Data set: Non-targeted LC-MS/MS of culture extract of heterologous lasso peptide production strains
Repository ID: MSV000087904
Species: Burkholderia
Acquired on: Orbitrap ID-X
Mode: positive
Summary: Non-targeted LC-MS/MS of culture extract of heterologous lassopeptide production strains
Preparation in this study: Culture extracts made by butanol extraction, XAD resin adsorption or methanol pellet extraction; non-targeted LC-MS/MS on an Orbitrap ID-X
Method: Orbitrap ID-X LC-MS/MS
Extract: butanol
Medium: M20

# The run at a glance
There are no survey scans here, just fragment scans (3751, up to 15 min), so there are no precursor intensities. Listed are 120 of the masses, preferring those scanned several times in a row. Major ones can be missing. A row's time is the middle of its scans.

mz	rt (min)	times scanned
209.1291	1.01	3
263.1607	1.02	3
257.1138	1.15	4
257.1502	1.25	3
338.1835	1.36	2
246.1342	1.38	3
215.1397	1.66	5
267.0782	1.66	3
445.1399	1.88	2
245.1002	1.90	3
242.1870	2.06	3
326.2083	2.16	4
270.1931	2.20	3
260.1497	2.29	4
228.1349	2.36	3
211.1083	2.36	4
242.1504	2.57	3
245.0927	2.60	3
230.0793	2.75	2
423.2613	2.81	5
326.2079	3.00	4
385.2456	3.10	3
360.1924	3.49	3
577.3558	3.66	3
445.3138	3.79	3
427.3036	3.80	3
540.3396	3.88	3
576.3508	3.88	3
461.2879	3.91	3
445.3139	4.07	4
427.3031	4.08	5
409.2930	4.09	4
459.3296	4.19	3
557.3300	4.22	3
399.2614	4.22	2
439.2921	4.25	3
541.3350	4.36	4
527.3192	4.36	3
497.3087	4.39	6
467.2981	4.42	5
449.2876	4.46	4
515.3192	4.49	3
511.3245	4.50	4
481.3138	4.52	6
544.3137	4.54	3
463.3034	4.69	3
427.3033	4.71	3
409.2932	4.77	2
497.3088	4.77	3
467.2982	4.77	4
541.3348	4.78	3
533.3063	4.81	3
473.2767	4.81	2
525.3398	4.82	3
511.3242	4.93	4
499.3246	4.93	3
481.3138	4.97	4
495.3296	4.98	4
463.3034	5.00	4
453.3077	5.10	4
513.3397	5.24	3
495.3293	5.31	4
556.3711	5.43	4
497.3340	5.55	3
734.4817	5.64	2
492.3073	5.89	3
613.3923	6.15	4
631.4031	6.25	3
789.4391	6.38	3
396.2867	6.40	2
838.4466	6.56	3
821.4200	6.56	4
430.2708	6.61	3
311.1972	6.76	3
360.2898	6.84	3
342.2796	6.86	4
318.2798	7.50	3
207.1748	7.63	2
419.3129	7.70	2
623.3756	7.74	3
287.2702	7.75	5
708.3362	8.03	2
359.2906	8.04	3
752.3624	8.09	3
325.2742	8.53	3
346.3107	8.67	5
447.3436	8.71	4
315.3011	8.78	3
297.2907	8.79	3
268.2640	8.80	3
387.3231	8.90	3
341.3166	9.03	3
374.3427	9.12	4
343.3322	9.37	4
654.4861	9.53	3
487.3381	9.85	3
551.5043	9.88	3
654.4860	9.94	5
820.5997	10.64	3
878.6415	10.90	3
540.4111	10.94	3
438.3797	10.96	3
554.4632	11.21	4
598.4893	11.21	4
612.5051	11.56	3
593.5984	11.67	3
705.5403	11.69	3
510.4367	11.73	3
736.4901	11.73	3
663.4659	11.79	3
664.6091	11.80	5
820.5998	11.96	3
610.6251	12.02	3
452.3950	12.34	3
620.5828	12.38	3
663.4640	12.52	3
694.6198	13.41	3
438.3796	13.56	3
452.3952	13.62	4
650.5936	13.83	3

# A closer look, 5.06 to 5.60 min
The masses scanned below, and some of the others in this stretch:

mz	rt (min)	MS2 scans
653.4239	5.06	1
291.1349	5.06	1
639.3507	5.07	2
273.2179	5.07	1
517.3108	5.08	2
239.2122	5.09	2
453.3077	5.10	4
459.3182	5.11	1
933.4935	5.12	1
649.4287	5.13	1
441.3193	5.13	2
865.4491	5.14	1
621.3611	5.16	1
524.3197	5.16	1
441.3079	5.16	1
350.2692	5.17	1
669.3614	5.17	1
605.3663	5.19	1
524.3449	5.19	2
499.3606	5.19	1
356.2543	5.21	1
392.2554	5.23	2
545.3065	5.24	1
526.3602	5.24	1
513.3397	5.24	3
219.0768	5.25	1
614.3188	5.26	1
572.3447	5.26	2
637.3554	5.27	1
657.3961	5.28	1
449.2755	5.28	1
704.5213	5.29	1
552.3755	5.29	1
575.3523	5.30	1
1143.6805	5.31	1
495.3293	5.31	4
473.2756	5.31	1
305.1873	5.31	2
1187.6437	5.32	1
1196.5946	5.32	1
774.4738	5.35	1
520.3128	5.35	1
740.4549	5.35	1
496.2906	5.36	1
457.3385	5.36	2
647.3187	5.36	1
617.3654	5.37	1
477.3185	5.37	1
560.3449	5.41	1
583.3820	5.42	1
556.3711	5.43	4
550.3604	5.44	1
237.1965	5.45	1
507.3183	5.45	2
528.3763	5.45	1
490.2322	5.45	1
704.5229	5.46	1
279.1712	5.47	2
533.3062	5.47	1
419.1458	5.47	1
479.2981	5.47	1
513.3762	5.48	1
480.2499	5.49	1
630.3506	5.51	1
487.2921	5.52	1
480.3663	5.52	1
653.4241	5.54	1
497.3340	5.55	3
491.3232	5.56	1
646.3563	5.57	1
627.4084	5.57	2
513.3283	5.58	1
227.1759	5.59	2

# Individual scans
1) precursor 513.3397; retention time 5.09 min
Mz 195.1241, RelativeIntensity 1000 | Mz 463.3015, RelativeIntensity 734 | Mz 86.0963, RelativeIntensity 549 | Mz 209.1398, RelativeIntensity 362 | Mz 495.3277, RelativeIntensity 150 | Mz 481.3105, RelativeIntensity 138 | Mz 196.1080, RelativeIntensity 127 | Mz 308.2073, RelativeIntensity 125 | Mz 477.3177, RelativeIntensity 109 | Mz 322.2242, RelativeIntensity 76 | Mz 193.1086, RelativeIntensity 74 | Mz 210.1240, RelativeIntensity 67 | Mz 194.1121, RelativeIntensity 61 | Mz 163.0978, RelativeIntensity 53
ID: Ion formula probably C24H45N6O6+. Another ion of the same compound would help confirm this.
Peak formulas, by exact mass:
495.3277 C24H43N6O5+
477.3177 C24H41N6O4+
463.3015 C23H39N6O4+
322.2242 C16H28N5O2+
210.1240 C10H16N3O2+
209.1398 C10H17N4O+
196.1080 C9H14N3O2+
195.1241 C9H15N4O+
193.1086 C9H13N4O+
163.0978 C8H11N4+
86.0963 C5H12N+

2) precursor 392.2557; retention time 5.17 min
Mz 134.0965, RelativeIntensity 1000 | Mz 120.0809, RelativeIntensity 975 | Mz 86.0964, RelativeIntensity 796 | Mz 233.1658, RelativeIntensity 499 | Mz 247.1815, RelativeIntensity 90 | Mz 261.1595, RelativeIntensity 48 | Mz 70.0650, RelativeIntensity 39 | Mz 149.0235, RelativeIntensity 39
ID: Ion C21H34N3O4+, likely [M+H]+ of C21H33N3O4; structure open. This scan alone may not settle the call.
Peak formulas, by exact mass:
261.1595 C15H21N2O2+
247.1815 C15H23N2O+
233.1658 C14H21N2O+
134.0965 C9H12N+
120.0809 C8H10N+
86.0964 C5H12N+

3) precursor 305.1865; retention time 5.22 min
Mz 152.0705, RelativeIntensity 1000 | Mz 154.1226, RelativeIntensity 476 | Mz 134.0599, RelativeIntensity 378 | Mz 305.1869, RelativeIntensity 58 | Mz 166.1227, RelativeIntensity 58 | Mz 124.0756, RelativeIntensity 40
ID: Ion C17H25N2O3+, likely [M+H]+ of C17H24N2O3; structure open. Likely class: Pyridines and derivatives.
Peak formulas, by exact mass:
305.1869 C17H25N2O3+ (precursor)
166.1227 C10H16NO+
154.1226 C9H16NO+
152.0705 C8H10NO2+
134.0599 C8H8NO+
124.0756 C7H10NO+

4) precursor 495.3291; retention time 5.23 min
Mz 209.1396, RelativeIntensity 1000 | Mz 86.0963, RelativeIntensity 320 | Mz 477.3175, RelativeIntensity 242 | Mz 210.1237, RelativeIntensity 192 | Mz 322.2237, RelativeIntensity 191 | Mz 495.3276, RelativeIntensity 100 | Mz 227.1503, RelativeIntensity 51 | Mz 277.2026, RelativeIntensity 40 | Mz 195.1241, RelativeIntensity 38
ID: Ion formula probably C24H43N6O5+. Likely class: Carboxylic acids and derivatives.
Peak formulas, by exact mass:
495.3276 C24H43N6O5+ (precursor)
477.3175 C24H41N6O4+
322.2237 C16H28N5O2+
277.2026 C15H25N4O+
227.1503 C10H19N4O2+
210.1237 C10H16N3O2+
209.1396 C10H17N4O+
86.0963 C5H12N+

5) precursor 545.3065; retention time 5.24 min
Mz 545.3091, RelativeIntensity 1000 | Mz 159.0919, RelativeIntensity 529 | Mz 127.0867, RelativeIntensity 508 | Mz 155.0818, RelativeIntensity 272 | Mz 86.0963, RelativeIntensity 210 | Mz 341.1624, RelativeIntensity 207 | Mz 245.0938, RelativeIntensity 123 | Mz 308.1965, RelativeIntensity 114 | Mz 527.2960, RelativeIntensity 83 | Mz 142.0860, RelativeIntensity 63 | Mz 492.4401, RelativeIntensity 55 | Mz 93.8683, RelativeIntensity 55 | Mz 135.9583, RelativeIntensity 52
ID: Mass differences fit H2O to 527.2960. By mass alone: 159.0919 C10H11N2+, 155.0818 C7H11N2O2+, 127.0867 C6H11N2O+, 86.0963 C5H12N+. Often a marker: 159.0919 (tryptophan immonium), 86.0963 (leucine or isoleucine immonium); isomers are possible.

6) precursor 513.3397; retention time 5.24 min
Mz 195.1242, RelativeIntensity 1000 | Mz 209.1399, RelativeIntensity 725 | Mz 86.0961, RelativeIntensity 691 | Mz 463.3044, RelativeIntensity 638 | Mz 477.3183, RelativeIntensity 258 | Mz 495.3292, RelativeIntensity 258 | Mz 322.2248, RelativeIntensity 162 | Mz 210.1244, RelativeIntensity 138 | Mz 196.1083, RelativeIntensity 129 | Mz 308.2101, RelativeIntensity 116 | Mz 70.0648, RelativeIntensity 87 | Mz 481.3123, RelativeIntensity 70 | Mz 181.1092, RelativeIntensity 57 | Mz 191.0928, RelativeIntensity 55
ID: Ion formula probably C24H45N6O6+. Another ion of the same compound would help confirm this.
Peak formulas, by exact mass:
495.3292 C24H43N6O5+
481.3123 C23H41N6O5+
477.3183 C24H41N6O4+
463.3044 C23H39N6O4+
322.2248 C16H28N5O2+
308.2101 C17H28N2O3+•
210.1244 C10H16N3O2+
209.1399 C10H17N4O+
196.1083 C9H14N3O2+
195.1242 C9H15N4O+
191.0928 C9H11N4O+
181.1092 C8H13N4O+
86.0961 C5H12N+
70.0648 C4H8N+

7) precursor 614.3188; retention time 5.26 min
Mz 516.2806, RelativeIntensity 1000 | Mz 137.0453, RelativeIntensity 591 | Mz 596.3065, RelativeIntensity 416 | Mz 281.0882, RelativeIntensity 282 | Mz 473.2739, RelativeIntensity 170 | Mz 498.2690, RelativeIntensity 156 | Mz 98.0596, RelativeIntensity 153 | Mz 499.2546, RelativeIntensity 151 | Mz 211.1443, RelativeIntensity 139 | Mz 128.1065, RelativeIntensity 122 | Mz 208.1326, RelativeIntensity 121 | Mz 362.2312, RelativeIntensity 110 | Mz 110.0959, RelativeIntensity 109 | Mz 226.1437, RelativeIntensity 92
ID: Mass differences fit H2O to 596.3065. By mass alone: 110.0959 C7H12N+.

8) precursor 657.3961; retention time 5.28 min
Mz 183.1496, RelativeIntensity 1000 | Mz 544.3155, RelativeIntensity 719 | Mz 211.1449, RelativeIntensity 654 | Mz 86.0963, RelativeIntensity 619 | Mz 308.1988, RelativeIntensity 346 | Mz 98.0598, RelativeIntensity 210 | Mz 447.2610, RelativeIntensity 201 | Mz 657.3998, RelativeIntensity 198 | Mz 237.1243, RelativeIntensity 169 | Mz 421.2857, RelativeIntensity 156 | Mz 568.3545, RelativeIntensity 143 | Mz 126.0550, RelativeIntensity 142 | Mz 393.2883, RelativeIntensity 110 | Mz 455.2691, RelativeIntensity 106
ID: Ion formula probably C34H53N6O7+.
Peak formulas, by exact mass:
657.3998 C34H53N6O7+ (precursor)
568.3545 C34H44N6O2+•
447.2610 C23H35N4O5+
421.2857 C27H37N2O2+
237.1243 C12H17N2O3+
211.1449 C11H19N2O2+
183.1496 C10H19N2O+
126.0550 C6H8NO2+
98.0598 C5H8NO+
86.0963 C5H12N+
Possible structures for C34H52N6O7 [M+H]+ (probability):
CCC(C)C(N)C(=O)N1CCCC1C(=O)N1CCCC1C(=O)NC(C(=O)NC(Cc1ccccc1)C(=O)NC(C)C(=O)O)C(C)CC (in silico) (0.14)
not listed (0.86)

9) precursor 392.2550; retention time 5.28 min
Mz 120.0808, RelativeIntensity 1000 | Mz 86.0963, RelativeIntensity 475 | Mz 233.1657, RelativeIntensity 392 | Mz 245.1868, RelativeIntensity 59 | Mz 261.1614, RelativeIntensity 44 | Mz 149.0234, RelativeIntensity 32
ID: Tentatively Phe-Leu-Ile, CCC(C)C(NC(=O)C(CC(C)C)NC(=O)C(N)Cc1ccccc1)C(=O)O or a related isomer (C21H33N3O4, [M+H]+). Likely class: Polypeptides.
Peak formulas, by exact mass:
245.1868 C12H25N2O3+
233.1657 C14H21N2O+
120.0808 C8H10N+
86.0963 C5H12N+

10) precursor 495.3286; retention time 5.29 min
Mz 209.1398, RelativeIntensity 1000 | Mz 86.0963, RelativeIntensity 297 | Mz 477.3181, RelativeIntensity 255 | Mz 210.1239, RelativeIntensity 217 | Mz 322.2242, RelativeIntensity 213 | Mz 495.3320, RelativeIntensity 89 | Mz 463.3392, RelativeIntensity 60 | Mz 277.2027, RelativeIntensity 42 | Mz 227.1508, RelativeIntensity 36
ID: Ion formula probably C24H43N6O5+. Likely class: Carboxylic acids and derivatives.
Peak formulas, by exact mass:
495.3320 C24H43N6O5+ (precursor)
477.3181 C24H41N6O4+
322.2242 C16H28N5O2+
277.2027 C15H25N4O+
210.1239 C10H16N3O2+
209.1398 C10H17N4O+
86.0963 C5H12N+

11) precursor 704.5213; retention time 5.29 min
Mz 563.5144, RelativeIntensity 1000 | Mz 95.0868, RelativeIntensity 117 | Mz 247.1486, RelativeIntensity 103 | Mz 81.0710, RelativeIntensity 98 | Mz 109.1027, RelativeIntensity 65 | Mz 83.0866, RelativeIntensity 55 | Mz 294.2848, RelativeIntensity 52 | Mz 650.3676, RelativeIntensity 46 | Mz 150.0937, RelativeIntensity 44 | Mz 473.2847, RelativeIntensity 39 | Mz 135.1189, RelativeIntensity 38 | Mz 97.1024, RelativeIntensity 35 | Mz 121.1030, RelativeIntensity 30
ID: The ion is C38H75NO8P+. Likely class: Glycerophospholipids.
Peak formulas, by exact mass:
563.5144 C33H72O4P+
247.1486 C19H19+

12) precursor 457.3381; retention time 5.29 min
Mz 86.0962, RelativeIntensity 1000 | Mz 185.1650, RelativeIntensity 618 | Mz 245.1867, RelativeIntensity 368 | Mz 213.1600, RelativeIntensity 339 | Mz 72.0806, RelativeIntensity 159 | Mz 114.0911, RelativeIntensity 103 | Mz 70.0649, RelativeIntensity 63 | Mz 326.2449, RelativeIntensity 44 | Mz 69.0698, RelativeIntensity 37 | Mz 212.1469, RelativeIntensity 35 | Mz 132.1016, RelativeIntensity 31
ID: Ion C23H45N4O5+, likely [M+H]+ of C23H44N4O5; structure open.
Peak formulas, by exact mass:
326.2449 C17H32N3O3+
245.1867 C12H25N2O3+
213.1600 C11H21N2O2+
185.1650 C10H21N2O+
114.0911 C6H12NO+
86.0962 C5H12N+
72.0806 C4H10N+
70.0649 C4H8N+

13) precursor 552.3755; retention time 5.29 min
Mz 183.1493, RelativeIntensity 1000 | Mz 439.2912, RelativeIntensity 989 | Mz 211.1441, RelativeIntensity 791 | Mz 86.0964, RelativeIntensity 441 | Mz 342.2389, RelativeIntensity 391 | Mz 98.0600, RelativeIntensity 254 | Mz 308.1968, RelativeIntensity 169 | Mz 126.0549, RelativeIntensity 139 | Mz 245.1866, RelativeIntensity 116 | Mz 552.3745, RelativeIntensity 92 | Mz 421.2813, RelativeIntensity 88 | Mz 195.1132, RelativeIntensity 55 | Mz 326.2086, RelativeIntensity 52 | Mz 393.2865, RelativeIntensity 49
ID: Ion C28H50N5O6+, likely [M+H]+ of C28H49N5O6; structure open. Likely class: Polypeptides.
Peak formulas, by exact mass:
552.3745 C28H50N5O6+ (precursor)
439.2912 C22H39N4O5+
421.2813 C22H37N4O4+
393.2865 C21H37N4O3+
342.2389 C17H32N3O4+
326.2086 C16H28N3O4+
308.1968 C16H26N3O3+
245.1866 C12H25N2O3+
211.1441 C11H19N2O2+
195.1132 C10H15N2O2+
183.1493 C10H19N2O+
126.0549 C6H8NO2+
98.0600 C5H8NO+
86.0964 C5H12N+

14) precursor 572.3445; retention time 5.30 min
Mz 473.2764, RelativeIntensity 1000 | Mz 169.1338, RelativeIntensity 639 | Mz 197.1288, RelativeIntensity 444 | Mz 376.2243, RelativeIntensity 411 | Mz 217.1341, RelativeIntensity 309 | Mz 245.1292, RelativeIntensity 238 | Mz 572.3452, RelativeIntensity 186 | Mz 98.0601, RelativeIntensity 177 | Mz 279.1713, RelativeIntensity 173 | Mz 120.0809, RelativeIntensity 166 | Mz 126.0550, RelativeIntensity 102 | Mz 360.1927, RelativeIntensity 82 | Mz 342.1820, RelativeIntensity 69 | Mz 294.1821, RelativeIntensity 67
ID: Tentatively CC(C)CC(NC(=O)C(Cc1ccccc1)NC(=O)C1CCCN1C(=O)C1CCCN1C(=O)C(N)C(C)C)C(=O)O or a related isomer (C30H45N5O6, [M+H]+). Likely class: Polypeptides.
Peak formulas, by exact mass:
572.3452 C30H46N5O6+ (precursor)
473.2764 C25H37N4O5+
376.2243 C20H30N3O4+
360.1927 C19H26N3O4+
342.1820 C19H24N3O3+
294.1821 C15H24N3O3+
279.1713 C15H23N2O3+
245.1292 C14H17N2O2+
217.1341 C13H17N2O+
197.1288 C10H17N2O2+
169.1338 C9H17N2O+
126.0550 C6H8NO2+
120.0809 C8H10N+
98.0601 C5H8NO+

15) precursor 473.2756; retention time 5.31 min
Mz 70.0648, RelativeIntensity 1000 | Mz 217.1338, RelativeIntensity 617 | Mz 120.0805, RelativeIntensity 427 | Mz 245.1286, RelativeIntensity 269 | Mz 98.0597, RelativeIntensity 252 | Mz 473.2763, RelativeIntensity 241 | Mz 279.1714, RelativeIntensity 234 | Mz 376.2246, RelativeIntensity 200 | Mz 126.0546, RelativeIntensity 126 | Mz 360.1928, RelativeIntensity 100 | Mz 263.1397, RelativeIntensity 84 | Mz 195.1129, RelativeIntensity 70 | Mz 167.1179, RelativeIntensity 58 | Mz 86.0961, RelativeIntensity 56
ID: Ion C25H37N4O5+, likely [M+H]+ of C25H36N4O5; structure open.
Peak formulas, by exact mass:
473.2763 C25H37N4O5+ (precursor)
360.1928 C19H26N3O4+
279.1714 C15H23N2O3+
263.1397 C14H19N2O3+
245.1286 C14H17N2O2+
217.1338 C13H17N2O+
195.1129 C10H15N2O2+
167.1179 C9H15N2O+
126.0546 C6H8NO2+
120.0805 C8H10N+
98.0597 C5H8NO+
86.0961 C5H12N+
70.0648 C4H8N+
Possible structures for C25H36N4O5 [M+H]+ (probability):
CC(C)CC(NC(=O)C(Cc1ccccc1)NC(=O)C1CCCN1C(=O)C1CCCN1)C(=O)O (in silico) (0.16)
CCC(C)C(NC(=O)C(Cc1ccccc1)NC(=O)C1CCCN1C(=O)C1CCCN1)C(=O)O (in silico) (0.07)
not listed (0.77)

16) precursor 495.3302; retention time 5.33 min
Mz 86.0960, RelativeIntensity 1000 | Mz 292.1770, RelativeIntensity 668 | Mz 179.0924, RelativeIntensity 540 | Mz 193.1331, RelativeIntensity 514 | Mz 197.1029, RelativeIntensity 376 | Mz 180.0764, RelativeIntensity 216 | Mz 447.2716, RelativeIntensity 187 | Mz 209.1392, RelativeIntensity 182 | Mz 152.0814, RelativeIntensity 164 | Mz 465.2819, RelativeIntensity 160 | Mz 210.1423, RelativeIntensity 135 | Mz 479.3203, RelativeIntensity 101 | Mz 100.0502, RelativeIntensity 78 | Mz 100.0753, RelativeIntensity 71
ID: Ion formula probably C24H43N6O5+. This scan alone may not settle the call.
Peak formulas, by exact mass:
465.2819 C22H37N6O5+
447.2716 C22H35N6O4+
292.1770 C14H22N5O2+
197.1029 C8H13N4O2+
193.1331 C11H17N2O+
180.0764 C8H10N3O2+
152.0814 C7H10N3O+
100.0753 C5H10NO+
100.0502 C3H6N3O+
86.0960 C5H12N+

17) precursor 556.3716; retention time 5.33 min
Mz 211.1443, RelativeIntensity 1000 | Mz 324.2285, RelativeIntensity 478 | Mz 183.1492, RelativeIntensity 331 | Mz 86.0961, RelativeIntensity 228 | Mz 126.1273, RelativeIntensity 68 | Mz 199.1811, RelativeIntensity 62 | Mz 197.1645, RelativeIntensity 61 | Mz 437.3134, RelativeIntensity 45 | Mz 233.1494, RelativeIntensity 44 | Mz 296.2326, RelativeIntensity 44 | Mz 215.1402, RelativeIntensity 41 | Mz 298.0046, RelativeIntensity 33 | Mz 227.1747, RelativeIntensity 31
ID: Ion C27H50N5O7+, likely [M+H]+ of C27H49N5O7; structure open. This scan alone may not settle the call.
Peak formulas, by exact mass:
437.3134 C23H41N4O4+
324.2285 C17H30N3O3+
296.2326 C16H30N3O2+
233.1494 C10H21N2O4+
211.1443 C11H19N2O2+
199.1811 C11H23N2O+
197.1645 C11H21N2O+
183.1492 C10H19N2O+
126.1273 C8H16N+
86.0961 C5H12N+

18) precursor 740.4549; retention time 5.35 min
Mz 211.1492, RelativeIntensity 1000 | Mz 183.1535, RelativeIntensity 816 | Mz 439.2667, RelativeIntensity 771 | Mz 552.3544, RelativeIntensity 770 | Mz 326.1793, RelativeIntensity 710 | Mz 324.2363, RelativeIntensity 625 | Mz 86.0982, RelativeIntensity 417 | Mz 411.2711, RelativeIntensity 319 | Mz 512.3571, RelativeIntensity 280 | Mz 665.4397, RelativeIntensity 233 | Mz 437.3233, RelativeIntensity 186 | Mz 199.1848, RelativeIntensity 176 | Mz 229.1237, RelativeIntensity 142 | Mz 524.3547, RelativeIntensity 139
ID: Ion formula probably C32H68NO17+. The selected precursor is its M+2 isotope peak.

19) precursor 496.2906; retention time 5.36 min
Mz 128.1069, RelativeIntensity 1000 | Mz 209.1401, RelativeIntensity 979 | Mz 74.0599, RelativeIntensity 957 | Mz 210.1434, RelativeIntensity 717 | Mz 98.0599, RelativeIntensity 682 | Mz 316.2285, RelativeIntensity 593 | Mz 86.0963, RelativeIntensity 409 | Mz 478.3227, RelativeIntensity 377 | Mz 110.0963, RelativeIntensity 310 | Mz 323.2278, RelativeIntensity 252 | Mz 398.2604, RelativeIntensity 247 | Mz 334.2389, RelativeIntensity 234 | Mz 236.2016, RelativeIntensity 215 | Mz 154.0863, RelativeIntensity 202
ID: Ion formula probably C26H42NO8+.
Peak formulas, by exact mass:
334.2389 C20H32NO3+
316.2285 C20H30NO2+
236.2016 C15H26NO+
154.0863 C8H12NO2+
128.1069 C7H14NO+
110.0963 C7H12N+
98.0599 C5H8NO+
86.0963 C5H12N+
74.0599 C3H8NO+

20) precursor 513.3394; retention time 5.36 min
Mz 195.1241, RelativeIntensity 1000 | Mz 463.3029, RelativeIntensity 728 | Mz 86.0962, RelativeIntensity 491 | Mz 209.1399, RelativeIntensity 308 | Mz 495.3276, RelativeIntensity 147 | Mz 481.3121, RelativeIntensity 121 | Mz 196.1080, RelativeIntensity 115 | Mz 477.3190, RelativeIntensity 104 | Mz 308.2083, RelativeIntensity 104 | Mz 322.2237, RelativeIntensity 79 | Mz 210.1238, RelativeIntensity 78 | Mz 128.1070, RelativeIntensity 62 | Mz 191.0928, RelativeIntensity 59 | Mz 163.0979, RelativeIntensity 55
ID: Ion formula probably C24H45N6O6+. Another ion of the same compound would help confirm this.
Peak formulas, by exact mass:
495.3276 C24H43N6O5+
481.3121 C23H41N6O5+
477.3190 C24H41N6O4+
463.3029 C23H39N6O4+
210.1238 C10H16N3O2+
209.1399 C10H17N4O+
196.1080 C9H14N3O2+
195.1241 C9H15N4O+
191.0928 C9H11N4O+
163.0979 C8H11N4+
128.1070 C7H14NO+
86.0962 C5H12N+

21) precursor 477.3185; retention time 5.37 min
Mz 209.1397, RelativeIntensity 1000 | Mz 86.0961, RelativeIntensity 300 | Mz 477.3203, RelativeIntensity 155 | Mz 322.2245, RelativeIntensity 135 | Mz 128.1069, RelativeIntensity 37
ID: Ion formula probably C24H41N6O4+. Another ion of the same compound would help confirm this.
Peak formulas, by exact mass:
477.3203 C24H41N6O4+ (precursor)
322.2245 C16H28N5O2+
209.1397 C10H17N4O+
86.0961 C5H12N+

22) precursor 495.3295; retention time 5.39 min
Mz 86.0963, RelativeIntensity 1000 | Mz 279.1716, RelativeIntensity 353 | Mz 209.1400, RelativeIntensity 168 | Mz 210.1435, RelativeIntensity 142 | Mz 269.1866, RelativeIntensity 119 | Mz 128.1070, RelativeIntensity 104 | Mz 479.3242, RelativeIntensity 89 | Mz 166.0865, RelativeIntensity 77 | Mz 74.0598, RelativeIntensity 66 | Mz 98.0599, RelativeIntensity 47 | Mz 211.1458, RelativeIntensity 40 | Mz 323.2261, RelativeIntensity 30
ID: Ion formula probably C24H43N6O5+. This scan alone may not settle the call.
Peak formulas, by exact mass:
279.1716 C15H23N2O3+
269.1866 C14H25N2O3+
209.1400 C10H17N4O+
166.0865 C9H12NO2+
128.1070 C7H14NO+
98.0599 C5H8NO+
86.0963 C5H12N+
74.0598 C3H8NO+

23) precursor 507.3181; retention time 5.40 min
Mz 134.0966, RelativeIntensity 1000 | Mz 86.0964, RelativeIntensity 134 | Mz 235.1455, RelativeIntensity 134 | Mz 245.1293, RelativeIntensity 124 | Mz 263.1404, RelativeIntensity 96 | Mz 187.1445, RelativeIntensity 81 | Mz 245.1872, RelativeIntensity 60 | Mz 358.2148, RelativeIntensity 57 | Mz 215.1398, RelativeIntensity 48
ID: Ion C26H43N4O6+, likely [M+H]+ of C26H42N4O6; structure open.
Peak formulas, by exact mass:
245.1872 C12H25N2O3+
245.1293 C14H17N2O2+
215.1398 C10H19N2O3+
187.1445 C9H19N2O2+
134.0966 C9H12N+
86.0964 C5H12N+

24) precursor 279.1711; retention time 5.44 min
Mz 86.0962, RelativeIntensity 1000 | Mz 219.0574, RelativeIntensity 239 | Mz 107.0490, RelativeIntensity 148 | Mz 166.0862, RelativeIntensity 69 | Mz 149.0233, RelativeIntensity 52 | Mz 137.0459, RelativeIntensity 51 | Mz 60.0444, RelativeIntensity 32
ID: Ion C15H23N2O3+, likely [M+H]+ of C15H22N2O3; structure open. Likely class: Carboxylic acids and derivatives.
Peak formulas, by exact mass:
166.0862 C9H12NO2+
149.0233 C8H5O3+
107.0490 C7H7O+
86.0962 C5H12N+
Possible structures for C15H22N2O3 [M+H]+ (probability):
H-Ile-Phe, CCC(C)C(N)C(=O)NC(Cc1ccccc1)C(=O)O (0.21)
H-Leu-Phe-OH, CC(C)CC(N)C(=O)NC(Cc1ccccc1)C(=O)O (0.08)
not listed (0.71)

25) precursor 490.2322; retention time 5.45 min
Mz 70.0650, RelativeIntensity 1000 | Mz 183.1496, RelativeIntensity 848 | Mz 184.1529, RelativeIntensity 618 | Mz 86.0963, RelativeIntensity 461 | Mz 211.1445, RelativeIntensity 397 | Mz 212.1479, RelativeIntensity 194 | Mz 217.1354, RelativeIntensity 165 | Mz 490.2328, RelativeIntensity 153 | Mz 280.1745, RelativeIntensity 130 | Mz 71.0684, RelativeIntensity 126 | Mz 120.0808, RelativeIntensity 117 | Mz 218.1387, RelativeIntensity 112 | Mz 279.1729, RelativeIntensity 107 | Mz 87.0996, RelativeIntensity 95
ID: By mass alone: 120.0808 C8H10N+, 86.0963 C5H12N+, 70.0650 C4H8N+. Often a marker: 86.0963 (leucine or isoleucine immonium), 70.0650 (proline immonium); isomers are possible.

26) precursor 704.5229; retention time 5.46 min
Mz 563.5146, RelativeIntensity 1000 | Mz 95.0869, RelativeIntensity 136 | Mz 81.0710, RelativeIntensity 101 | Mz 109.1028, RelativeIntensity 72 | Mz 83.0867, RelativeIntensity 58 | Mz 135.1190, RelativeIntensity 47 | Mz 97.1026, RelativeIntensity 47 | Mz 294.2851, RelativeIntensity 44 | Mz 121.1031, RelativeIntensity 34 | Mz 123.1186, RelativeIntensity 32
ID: The ion is C38H75NO8P+.
Peak formulas, by exact mass:
563.5146 C33H72O4P+

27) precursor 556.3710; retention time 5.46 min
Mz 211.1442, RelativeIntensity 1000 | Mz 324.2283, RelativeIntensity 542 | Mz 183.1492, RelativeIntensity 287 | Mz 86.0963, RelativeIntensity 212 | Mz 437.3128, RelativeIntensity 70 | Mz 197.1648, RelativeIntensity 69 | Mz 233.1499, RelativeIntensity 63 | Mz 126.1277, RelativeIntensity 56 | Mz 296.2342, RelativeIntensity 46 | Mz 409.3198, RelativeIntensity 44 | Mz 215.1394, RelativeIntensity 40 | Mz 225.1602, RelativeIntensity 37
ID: By mass alone: 126.1277 C8H16N+, 86.0963 C5H12N+. Often a marker: 86.0963 (leucine or isoleucine immonium); isomers are possible.

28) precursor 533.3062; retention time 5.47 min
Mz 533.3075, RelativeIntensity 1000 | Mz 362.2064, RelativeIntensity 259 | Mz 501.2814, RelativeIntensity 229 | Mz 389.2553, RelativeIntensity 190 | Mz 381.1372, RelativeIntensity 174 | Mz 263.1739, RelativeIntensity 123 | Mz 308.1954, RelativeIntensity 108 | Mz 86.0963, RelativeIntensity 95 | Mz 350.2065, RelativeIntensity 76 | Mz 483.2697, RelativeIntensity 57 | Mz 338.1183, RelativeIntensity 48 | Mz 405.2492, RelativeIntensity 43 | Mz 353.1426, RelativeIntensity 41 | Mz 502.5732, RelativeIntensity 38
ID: By mass alone: 86.0963 C5H12N+. Often a marker: 86.0963 (leucine or isoleucine immonium); isomers are possible.

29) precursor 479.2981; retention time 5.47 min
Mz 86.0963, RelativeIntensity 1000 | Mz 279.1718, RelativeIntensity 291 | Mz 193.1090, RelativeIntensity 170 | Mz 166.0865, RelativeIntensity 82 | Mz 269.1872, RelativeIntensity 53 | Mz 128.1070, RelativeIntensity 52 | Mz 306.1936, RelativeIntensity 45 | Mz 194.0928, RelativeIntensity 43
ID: By mass alone: 128.1070 C7H14NO+, 86.0963 C5H12N+. Often a marker: 86.0963 (leucine or isoleucine immonium); isomers are possible.

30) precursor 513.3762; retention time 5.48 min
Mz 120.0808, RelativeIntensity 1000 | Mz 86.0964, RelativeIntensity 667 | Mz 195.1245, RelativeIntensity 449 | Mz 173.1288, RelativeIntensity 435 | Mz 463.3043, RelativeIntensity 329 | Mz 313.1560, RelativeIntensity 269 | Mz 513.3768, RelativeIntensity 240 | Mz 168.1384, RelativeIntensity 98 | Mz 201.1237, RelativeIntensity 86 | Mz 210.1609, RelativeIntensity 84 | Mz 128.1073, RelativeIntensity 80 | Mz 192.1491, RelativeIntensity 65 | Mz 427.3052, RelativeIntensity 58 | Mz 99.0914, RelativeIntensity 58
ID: By mass alone: 173.1288 C8H17N2O2+, 168.1384 C10H18NO+, 128.1073 C7H14NO+, 120.0808 C8H10N+, 99.0914 C5H11N2+, 86.0964 C5H12N+. Often a marker: 120.0808 (phenylalanine immonium), 86.0964 (leucine or isoleucine immonium); isomers are possible.

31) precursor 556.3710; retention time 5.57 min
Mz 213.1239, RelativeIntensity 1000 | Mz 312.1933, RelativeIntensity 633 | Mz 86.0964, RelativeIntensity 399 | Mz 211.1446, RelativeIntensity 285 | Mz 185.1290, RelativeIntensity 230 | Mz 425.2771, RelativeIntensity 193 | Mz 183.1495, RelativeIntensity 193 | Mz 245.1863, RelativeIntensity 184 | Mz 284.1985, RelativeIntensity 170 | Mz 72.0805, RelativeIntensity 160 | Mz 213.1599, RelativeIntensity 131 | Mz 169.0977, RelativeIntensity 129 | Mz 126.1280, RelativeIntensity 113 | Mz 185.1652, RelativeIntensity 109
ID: By mass alone: 126.1280 C8H16N+, 86.0964 C5H12N+, 72.0805 C4H10N+. Often a marker: 86.0964 (leucine or isoleucine immonium); isomers are possible.

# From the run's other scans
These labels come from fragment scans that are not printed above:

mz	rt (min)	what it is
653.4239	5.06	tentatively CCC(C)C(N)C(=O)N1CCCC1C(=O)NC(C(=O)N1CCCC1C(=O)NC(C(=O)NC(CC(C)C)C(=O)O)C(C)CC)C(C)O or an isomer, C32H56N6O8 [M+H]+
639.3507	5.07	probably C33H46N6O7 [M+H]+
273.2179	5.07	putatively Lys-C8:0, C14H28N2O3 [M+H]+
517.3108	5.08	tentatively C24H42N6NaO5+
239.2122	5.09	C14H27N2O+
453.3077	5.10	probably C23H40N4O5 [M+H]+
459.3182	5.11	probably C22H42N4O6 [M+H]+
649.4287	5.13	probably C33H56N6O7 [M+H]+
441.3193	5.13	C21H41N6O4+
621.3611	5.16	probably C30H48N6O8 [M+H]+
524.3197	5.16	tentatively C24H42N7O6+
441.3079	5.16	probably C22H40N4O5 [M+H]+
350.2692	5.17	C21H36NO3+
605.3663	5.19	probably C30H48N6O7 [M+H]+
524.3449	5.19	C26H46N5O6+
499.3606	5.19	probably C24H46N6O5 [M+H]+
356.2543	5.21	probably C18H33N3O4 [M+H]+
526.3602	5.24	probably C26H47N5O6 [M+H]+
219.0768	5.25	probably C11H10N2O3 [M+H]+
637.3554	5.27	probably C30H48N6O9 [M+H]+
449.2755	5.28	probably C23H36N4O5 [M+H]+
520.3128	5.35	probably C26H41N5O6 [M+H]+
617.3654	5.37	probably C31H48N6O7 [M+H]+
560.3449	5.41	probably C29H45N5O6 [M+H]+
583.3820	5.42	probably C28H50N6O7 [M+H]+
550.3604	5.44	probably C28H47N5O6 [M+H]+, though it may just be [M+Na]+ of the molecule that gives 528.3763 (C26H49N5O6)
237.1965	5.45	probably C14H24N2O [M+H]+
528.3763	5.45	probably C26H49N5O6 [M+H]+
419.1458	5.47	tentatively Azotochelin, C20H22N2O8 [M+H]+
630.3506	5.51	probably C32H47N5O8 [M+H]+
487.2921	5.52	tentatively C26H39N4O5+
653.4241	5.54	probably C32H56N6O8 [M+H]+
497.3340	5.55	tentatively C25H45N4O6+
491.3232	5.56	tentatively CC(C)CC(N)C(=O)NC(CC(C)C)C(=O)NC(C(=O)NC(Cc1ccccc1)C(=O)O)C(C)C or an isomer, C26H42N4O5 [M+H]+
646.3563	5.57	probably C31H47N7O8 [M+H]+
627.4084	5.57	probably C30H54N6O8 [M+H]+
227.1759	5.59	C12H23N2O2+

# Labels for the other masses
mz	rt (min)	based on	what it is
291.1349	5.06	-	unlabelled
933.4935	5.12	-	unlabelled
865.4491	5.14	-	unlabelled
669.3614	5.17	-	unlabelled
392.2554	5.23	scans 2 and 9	tentatively Phe-Leu-Ile or an isomer, C21H33N3O4 [M+H]+
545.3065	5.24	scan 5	unlabelled
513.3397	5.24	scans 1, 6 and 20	tentatively C24H45N6O6+
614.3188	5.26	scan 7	unlabelled
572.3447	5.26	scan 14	tentatively CC(C)CC(NC(=O)C(Cc1ccccc1)NC(=O)C1CCCN1C(=O)C1CCCN1C(=O)C(N)C(C)C)C(=O)O or an isomer, C30H45N5O6 [M+H]+
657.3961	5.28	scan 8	tentatively C34H53N6O7+
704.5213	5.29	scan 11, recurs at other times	C38H75NO8P+ (perhaps background, or a peak's tail)
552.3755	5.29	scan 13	probably C28H49N5O6 [M+H]+
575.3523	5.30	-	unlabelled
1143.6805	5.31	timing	probably [2M+H]+ of the molecule that gives 572.3447 (C30H45N5O6)
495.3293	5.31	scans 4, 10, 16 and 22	tentatively C24H43N6O5+
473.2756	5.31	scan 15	probably C25H36N4O5 [M+H]+
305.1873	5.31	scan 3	probably C17H24N2O3 [M+H]+
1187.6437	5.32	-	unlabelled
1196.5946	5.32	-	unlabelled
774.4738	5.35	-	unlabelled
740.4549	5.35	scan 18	perhaps an isotope peak of C32H68NO17+
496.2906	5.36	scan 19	tentatively C26H42NO8+
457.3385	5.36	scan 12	probably C23H44N4O5 [M+H]+
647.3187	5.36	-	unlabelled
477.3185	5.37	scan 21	tentatively C24H41N6O4+
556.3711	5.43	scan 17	probably C27H49N5O7 [M+H]+
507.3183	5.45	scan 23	probably C26H42N4O6 [M+H]+
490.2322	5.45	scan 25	unlabelled
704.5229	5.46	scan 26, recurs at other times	C38H75NO8P+ (perhaps background, or a peak's tail)
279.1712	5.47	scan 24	probably C15H22N2O3 [M+H]+
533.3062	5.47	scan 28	unlabelled
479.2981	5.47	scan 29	unlabelled
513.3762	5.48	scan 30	unlabelled
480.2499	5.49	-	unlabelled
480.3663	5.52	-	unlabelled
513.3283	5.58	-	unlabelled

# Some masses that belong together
- At 5.26 min, 2 masses probably come from one molecule, tentatively CC(C)CC(NC(=O)C(Cc1ccccc1)NC(=O)C1CCCN1C(=O)C1CCCN1C(=O)C(N)C(C)C)C(=O)O or an isomer (C30H45N5O6): 572.3447 [M+H]+ and 1143.6805 [2M+H]+.